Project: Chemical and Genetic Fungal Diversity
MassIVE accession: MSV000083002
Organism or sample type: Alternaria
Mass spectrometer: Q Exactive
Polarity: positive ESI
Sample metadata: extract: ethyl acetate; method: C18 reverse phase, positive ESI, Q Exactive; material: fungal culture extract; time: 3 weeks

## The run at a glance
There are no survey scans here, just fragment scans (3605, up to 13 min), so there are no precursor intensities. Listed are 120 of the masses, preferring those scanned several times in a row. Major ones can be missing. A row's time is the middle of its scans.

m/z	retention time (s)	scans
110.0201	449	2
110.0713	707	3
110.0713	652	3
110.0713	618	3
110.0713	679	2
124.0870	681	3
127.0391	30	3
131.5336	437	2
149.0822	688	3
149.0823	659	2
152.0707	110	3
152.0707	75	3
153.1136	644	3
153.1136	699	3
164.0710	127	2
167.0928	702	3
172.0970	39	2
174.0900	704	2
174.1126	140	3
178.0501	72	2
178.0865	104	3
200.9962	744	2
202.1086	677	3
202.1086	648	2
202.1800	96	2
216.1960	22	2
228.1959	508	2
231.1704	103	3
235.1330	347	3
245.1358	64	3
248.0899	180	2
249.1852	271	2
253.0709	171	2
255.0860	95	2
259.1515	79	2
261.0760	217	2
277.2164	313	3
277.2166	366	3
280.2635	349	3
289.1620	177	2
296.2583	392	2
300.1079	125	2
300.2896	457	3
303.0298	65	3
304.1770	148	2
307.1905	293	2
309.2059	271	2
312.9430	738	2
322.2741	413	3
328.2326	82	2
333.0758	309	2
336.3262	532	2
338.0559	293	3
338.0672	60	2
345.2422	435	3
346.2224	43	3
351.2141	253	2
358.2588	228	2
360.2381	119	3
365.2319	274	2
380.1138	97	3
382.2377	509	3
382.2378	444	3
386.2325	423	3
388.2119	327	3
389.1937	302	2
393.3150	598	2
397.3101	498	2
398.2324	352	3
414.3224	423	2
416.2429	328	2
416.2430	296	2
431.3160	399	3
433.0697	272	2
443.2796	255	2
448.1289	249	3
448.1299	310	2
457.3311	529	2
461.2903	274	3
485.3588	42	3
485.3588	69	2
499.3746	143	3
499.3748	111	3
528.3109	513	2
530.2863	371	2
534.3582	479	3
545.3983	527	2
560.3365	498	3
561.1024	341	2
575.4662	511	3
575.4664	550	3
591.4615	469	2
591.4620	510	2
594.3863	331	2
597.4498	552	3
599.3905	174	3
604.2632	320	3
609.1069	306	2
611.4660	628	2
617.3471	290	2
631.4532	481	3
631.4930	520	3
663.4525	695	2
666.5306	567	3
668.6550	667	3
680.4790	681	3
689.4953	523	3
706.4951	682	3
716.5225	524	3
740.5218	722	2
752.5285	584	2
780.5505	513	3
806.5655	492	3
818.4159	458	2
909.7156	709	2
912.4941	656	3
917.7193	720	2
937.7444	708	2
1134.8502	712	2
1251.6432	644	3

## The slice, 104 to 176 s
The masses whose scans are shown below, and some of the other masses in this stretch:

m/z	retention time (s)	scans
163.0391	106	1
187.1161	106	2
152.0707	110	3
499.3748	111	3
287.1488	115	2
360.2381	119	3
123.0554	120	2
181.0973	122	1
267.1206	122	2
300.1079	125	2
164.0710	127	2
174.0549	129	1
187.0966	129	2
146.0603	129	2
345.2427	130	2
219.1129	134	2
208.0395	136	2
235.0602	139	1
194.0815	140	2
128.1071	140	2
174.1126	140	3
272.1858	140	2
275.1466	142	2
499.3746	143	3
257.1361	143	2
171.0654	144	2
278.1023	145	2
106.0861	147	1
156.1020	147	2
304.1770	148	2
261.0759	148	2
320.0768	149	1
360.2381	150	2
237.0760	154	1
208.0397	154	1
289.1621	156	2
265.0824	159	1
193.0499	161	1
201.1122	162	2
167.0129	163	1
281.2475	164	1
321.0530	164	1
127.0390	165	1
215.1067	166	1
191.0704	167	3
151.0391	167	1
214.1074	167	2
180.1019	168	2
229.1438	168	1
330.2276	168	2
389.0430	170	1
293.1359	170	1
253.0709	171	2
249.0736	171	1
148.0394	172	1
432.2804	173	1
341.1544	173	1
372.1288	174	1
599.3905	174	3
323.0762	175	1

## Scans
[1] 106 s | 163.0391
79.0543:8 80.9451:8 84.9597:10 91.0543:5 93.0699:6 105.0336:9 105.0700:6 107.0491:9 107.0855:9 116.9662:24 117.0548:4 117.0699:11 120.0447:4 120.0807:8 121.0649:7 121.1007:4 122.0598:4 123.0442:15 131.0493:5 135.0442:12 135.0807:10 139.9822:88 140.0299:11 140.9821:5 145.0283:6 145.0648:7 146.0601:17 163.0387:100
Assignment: The ion is C9H7O3+. A better scan would help confirm this.

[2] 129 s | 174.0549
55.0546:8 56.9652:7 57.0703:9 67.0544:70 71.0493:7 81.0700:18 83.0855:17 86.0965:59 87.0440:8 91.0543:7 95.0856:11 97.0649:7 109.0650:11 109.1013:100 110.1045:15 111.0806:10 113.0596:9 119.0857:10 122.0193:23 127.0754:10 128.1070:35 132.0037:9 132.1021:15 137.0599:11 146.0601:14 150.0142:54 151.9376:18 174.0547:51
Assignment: Ion formula probably C10H8NO2+. The call may need more than this one scan. Much of the strong signal is not assigned to this ion.

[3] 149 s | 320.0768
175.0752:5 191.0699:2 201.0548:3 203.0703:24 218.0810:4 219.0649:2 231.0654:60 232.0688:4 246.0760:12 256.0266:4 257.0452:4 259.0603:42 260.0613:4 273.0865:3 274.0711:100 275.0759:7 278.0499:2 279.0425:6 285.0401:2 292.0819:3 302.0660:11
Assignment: C15H14NO7+; most likely C15H13NO7 as [M+H]+. No structure assigned.
Fragment ions: 175.0752 C11H11O2+ | 203.0703 C12H11O3+ | 231.0654 C13H11O4+ | 246.0760 C13H12NO4+ | 259.0603 C14H11O5+ | 274.0711 C14H12NO5+ | 302.0660 C15H12NO6+

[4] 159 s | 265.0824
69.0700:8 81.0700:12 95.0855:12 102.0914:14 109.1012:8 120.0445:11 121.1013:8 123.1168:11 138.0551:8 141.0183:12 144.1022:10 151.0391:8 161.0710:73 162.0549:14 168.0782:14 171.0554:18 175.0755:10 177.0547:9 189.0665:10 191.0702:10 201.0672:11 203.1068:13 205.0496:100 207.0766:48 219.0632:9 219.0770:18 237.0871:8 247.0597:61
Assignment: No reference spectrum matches. Formula: undetermined. Mass differences fit CH2O2 to 219.0770, CH2O2 + H2O to 201.0672. Low-mass fragments fit 141.0183 C6H5O4+, 138.0551 C7H8NO2+, 123.1168 C9H15+, 109.1012 C8H13+, 95.0855 C7H11+, 81.0700 C6H9+, 69.0700 C5H9+.

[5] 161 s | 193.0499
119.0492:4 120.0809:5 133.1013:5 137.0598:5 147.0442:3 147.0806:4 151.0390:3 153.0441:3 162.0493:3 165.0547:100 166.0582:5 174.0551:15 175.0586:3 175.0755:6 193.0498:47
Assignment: The ion is C10H9O4+.
Fragment ions: 119.0492 C8H7O+ | 137.0598 C8H9O2+ | 165.0547 C9H9O3+ | 193.0498 C10H9O4+ precursor

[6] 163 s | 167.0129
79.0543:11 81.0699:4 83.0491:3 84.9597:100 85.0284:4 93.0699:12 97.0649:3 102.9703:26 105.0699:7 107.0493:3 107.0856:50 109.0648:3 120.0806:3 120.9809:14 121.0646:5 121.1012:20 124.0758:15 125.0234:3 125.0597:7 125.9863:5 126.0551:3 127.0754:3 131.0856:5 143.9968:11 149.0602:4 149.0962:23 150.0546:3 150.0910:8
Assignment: Likely calcium adduct ion: CaC5H7N2O2+. A better scan would help confirm this.

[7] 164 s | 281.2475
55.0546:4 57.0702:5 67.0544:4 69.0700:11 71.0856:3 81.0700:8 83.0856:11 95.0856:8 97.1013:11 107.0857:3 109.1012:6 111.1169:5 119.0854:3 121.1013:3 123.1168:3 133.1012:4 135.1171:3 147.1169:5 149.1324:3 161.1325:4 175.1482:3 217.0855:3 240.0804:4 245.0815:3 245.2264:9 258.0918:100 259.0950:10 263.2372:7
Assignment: The ion is C18H33O2+. Much of the strong signal is not assigned to this ion.

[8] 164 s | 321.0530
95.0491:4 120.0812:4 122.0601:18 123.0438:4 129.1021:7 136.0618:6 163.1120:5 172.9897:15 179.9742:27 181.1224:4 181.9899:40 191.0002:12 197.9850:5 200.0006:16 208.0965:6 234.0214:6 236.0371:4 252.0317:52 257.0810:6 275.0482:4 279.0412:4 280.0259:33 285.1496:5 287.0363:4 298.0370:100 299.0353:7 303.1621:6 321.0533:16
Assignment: Likely iron adduct ion: FeC13H17N2O4+.

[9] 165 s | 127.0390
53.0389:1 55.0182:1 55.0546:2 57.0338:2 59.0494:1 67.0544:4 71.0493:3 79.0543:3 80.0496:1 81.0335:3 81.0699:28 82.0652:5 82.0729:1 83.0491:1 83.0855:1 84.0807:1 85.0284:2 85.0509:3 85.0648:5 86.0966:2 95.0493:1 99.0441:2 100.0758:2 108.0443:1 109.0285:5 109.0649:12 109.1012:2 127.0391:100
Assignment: The ion is C6H7O3+.

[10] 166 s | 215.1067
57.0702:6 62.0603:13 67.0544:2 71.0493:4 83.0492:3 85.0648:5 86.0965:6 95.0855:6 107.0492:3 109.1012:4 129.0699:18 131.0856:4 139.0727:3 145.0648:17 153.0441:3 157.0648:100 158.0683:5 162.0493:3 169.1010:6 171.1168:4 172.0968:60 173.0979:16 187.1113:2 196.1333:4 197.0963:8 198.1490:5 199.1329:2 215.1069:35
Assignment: The ion is C14H15O2+.
Fragment ions: 57.0702 C4H9+ | 71.0493 C4H7O+ | 85.0648 C5H9O+ | 95.0855 C7H11+ | 129.0699 C10H9+ | 145.0648 C10H9O+ | 157.0648 C11H9O+ | 169.1010 C13H13+ | 197.0963 C14H13O+ | 215.1069 C14H15O2+ precursor

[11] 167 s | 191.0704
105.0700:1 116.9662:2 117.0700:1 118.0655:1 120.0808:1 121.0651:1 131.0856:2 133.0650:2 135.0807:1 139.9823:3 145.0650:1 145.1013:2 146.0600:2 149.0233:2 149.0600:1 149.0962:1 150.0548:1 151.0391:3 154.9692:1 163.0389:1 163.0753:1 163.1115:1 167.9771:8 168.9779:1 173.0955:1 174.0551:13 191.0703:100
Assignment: The ion is C11H11O3+. A better scan would help confirm this.

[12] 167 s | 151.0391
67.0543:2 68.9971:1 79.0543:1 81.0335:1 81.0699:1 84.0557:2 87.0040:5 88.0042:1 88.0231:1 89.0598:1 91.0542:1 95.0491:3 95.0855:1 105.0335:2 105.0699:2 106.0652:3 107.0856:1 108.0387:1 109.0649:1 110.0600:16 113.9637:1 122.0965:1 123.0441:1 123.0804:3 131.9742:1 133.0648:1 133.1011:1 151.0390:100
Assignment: The ion is C8H7O3+. Another ion of the same compound would help confirm this.

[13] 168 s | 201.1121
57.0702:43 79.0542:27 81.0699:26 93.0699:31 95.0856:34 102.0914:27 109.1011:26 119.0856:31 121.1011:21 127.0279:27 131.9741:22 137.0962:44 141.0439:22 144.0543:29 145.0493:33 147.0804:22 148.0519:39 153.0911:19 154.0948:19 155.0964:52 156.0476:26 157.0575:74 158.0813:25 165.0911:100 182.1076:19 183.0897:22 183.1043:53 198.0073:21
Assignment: C10H17O4+; most likely C10H16O4 as [M+H]+. No structure assigned.

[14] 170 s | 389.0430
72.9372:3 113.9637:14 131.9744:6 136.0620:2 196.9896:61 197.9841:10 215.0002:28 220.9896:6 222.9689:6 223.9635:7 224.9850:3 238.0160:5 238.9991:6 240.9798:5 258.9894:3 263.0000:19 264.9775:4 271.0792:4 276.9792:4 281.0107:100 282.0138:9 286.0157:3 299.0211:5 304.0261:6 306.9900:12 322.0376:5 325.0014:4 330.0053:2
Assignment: Likely iron adduct ion: FeC16H17N2O6+.

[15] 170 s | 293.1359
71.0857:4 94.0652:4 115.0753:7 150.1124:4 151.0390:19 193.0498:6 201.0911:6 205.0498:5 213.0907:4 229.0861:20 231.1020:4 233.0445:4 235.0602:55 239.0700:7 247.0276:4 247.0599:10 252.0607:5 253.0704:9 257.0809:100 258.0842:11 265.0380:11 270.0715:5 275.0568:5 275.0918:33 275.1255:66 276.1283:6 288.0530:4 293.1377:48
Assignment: The ion is C14H22NaO5+. A better scan would help confirm this. Much of the strong signal is not assigned to this ion.

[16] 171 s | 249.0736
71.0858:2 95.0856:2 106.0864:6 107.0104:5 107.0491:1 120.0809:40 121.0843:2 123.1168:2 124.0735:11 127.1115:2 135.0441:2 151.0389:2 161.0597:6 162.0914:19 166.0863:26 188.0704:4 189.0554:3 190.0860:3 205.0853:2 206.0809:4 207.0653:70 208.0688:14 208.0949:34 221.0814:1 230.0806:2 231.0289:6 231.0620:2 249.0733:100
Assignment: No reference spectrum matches. Formula: undetermined. Low-mass fragments fit 106.0864 C4H12NO2+.

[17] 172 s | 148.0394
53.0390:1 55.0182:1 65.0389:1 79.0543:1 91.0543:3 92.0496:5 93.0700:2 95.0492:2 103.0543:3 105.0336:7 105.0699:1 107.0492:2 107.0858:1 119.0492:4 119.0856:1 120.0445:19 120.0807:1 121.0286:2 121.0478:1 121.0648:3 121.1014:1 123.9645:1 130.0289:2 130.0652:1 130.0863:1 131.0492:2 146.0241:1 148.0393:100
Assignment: The ion is C8H6NO2+.
Structure candidates for C8H5NO2 [M+H]+, most likely first: 22% Isatin, O=C1C(O)=Nc2ccccc21 | 9% Phthalimide, O=C1N=C(O)c2ccccc21 | 69% something else
Fragment ions: 92.0496 C6H6N+ | 105.0336 C7H5O+ | 120.0445 C7H6NO+ | 121.0286 C7H5O2+ | 148.0393 C8H6NO2+ precursor

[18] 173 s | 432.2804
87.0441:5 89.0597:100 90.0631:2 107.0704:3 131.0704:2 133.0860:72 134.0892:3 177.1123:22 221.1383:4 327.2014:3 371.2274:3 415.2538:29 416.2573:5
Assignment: [M+NH4]+ of C18H38O10, probably Nonaethylene glycol, OCCOCCOCCOCCOCCOCCOCCOCCOCCO.
Structure candidates for C18H38O10 [M+NH4]+, most likely first: 88% Nonaethylene glycol, OCCOCCOCCOCCOCCOCCOCCOCCOCCO | 12% something else
Fragment ions: 87.0441 C4H7O2+ | 89.0597 C4H9O2+ (*CCOCCO) | 133.0860 C6H13O3+ (*CCOCCOCCO) | 177.1123 C8H17O4+ (*CCOCCOCCOCCO) | 415.2538 C18H39O10+

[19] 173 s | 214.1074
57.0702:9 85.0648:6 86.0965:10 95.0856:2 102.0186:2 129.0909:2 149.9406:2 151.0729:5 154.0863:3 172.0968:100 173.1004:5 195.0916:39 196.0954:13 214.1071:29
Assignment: C10H16NO4+; most likely C10H15NO4 as [M+H]+. No structure assigned.
Fragment ions: 57.0702 C4H9+ | 85.0648 C5H9O+ | 86.0965 C5H12N+ | 172.0968 C8H14NO3+ | 214.1071 C10H16NO4+ precursor

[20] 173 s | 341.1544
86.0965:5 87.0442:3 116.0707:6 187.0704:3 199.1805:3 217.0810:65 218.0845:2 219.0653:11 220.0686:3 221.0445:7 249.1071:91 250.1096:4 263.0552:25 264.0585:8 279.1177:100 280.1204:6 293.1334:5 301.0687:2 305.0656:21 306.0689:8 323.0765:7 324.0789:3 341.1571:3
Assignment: C11H22N6NaO5+; most likely C11H22N6O5 as [M+Na]+. No structure assigned. A better scan would help confirm this.
Structure candidates for C11H22N6O5 [M+Na]+, most likely first: 15% COCNc1nc(N(CO)COC)nc(N(CO)COC)n1 | 13% COCN(CO)c1nc(NCO)nc(N(COC)COC)n1 | 72% something else
Fragment ions: 86.0965 C5H12N+ | 116.0707 C5H10NO2+ | 217.0810 C6H11N5O4+• | 249.1071 C8H14N6NaO2+ | 279.1177 C9H16N6NaO3+ | 293.1334 C10H18N6NaO3+ | 341.1571 C11H22N6NaO5+ precursor

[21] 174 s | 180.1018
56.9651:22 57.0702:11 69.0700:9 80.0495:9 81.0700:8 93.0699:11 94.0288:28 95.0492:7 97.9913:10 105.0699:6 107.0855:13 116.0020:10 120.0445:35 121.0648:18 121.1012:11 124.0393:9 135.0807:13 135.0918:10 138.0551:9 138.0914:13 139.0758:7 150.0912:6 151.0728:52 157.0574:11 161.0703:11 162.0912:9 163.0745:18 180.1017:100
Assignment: The ion is C10H14NO2+.
Fragment ions: 57.0702 C4H9+ | 69.0700 C5H9+ | 80.0495 C5H6N+ | 81.0700 C6H9+ | 93.0699 C7H9+ | 94.0288 C5H4NO+ | 95.0492 C6H7O+ | 105.0699 C8H9+ | 107.0855 C8H11+ | 120.0445 C7H6NO+ | 121.0648 C8H9O+ | 124.0393 C6H6NO2+ | 135.0807 C9H11O+ | 138.0551 C7H8NO2+ | 138.0914 C8H12NO+ | 139.0758 C8H11O2+ | 150.0912 C9H12NO+ | 162.0912 C10H12NO+ | 163.0745 C10H11O2+ | 180.1017 C10H14NO2+ precursor

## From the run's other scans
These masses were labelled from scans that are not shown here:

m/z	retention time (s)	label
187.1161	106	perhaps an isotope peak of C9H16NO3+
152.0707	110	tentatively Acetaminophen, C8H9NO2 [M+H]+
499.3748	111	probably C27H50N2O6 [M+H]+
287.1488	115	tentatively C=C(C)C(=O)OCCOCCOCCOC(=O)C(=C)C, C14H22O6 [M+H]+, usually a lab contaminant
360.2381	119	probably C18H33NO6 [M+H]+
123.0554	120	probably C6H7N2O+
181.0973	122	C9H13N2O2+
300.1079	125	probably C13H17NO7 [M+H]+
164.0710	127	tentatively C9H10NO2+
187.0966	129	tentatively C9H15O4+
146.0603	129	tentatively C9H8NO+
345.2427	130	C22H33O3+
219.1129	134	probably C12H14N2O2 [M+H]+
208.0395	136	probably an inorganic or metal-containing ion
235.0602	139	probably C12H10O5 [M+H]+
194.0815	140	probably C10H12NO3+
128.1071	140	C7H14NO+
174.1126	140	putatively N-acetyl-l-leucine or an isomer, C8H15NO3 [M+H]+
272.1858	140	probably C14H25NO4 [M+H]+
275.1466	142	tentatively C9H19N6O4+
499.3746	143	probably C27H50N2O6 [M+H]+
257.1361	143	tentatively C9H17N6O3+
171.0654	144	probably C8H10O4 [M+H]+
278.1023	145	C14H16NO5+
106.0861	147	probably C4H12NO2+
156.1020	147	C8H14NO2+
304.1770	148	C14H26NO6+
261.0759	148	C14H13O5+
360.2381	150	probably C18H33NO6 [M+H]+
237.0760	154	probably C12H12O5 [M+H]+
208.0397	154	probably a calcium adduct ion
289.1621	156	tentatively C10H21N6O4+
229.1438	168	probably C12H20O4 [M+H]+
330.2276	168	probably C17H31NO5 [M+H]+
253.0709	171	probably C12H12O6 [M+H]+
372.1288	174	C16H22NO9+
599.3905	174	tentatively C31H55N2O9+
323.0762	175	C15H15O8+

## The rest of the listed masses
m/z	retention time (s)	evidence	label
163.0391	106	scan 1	probably C9H7O3+
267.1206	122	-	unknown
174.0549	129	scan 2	tentatively C10H8NO2+ (the spectrum may be mixed)
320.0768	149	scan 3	probably C15H13NO7 [M+H]+
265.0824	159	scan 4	unknown
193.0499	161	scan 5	C10H9O4+
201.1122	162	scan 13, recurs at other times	probably C10H16O4 [M+H]+ (perhaps background, or a peak's tail)
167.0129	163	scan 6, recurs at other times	probably a calcium adduct ion (perhaps background, or a peak's tail)
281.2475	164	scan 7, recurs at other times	probably C18H33O2+ (the spectrum may be mixed) (perhaps background, or a peak's tail)
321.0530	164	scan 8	probably an iron adduct ion
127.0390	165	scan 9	probably C6H7O3+
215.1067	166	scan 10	C14H15O2+
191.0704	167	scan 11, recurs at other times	probably C11H11O3+ (perhaps background, or a peak's tail)
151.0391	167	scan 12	probably C8H7O3+
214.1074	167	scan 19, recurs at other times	probably C10H15NO4 [M+H]+ (perhaps background, or a peak's tail)
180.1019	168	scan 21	C10H14NO2+
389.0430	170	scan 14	probably an iron adduct ion
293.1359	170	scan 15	probably C14H22NaO5+ (the spectrum may be mixed)
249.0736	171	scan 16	unknown
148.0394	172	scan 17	C8H6NO2+
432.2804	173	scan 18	likely Nonaethylene glycol, C18H38O10 [M+NH4]+, usually a lab contaminant
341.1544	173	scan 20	probably C11H22N6O5 [M+Na]+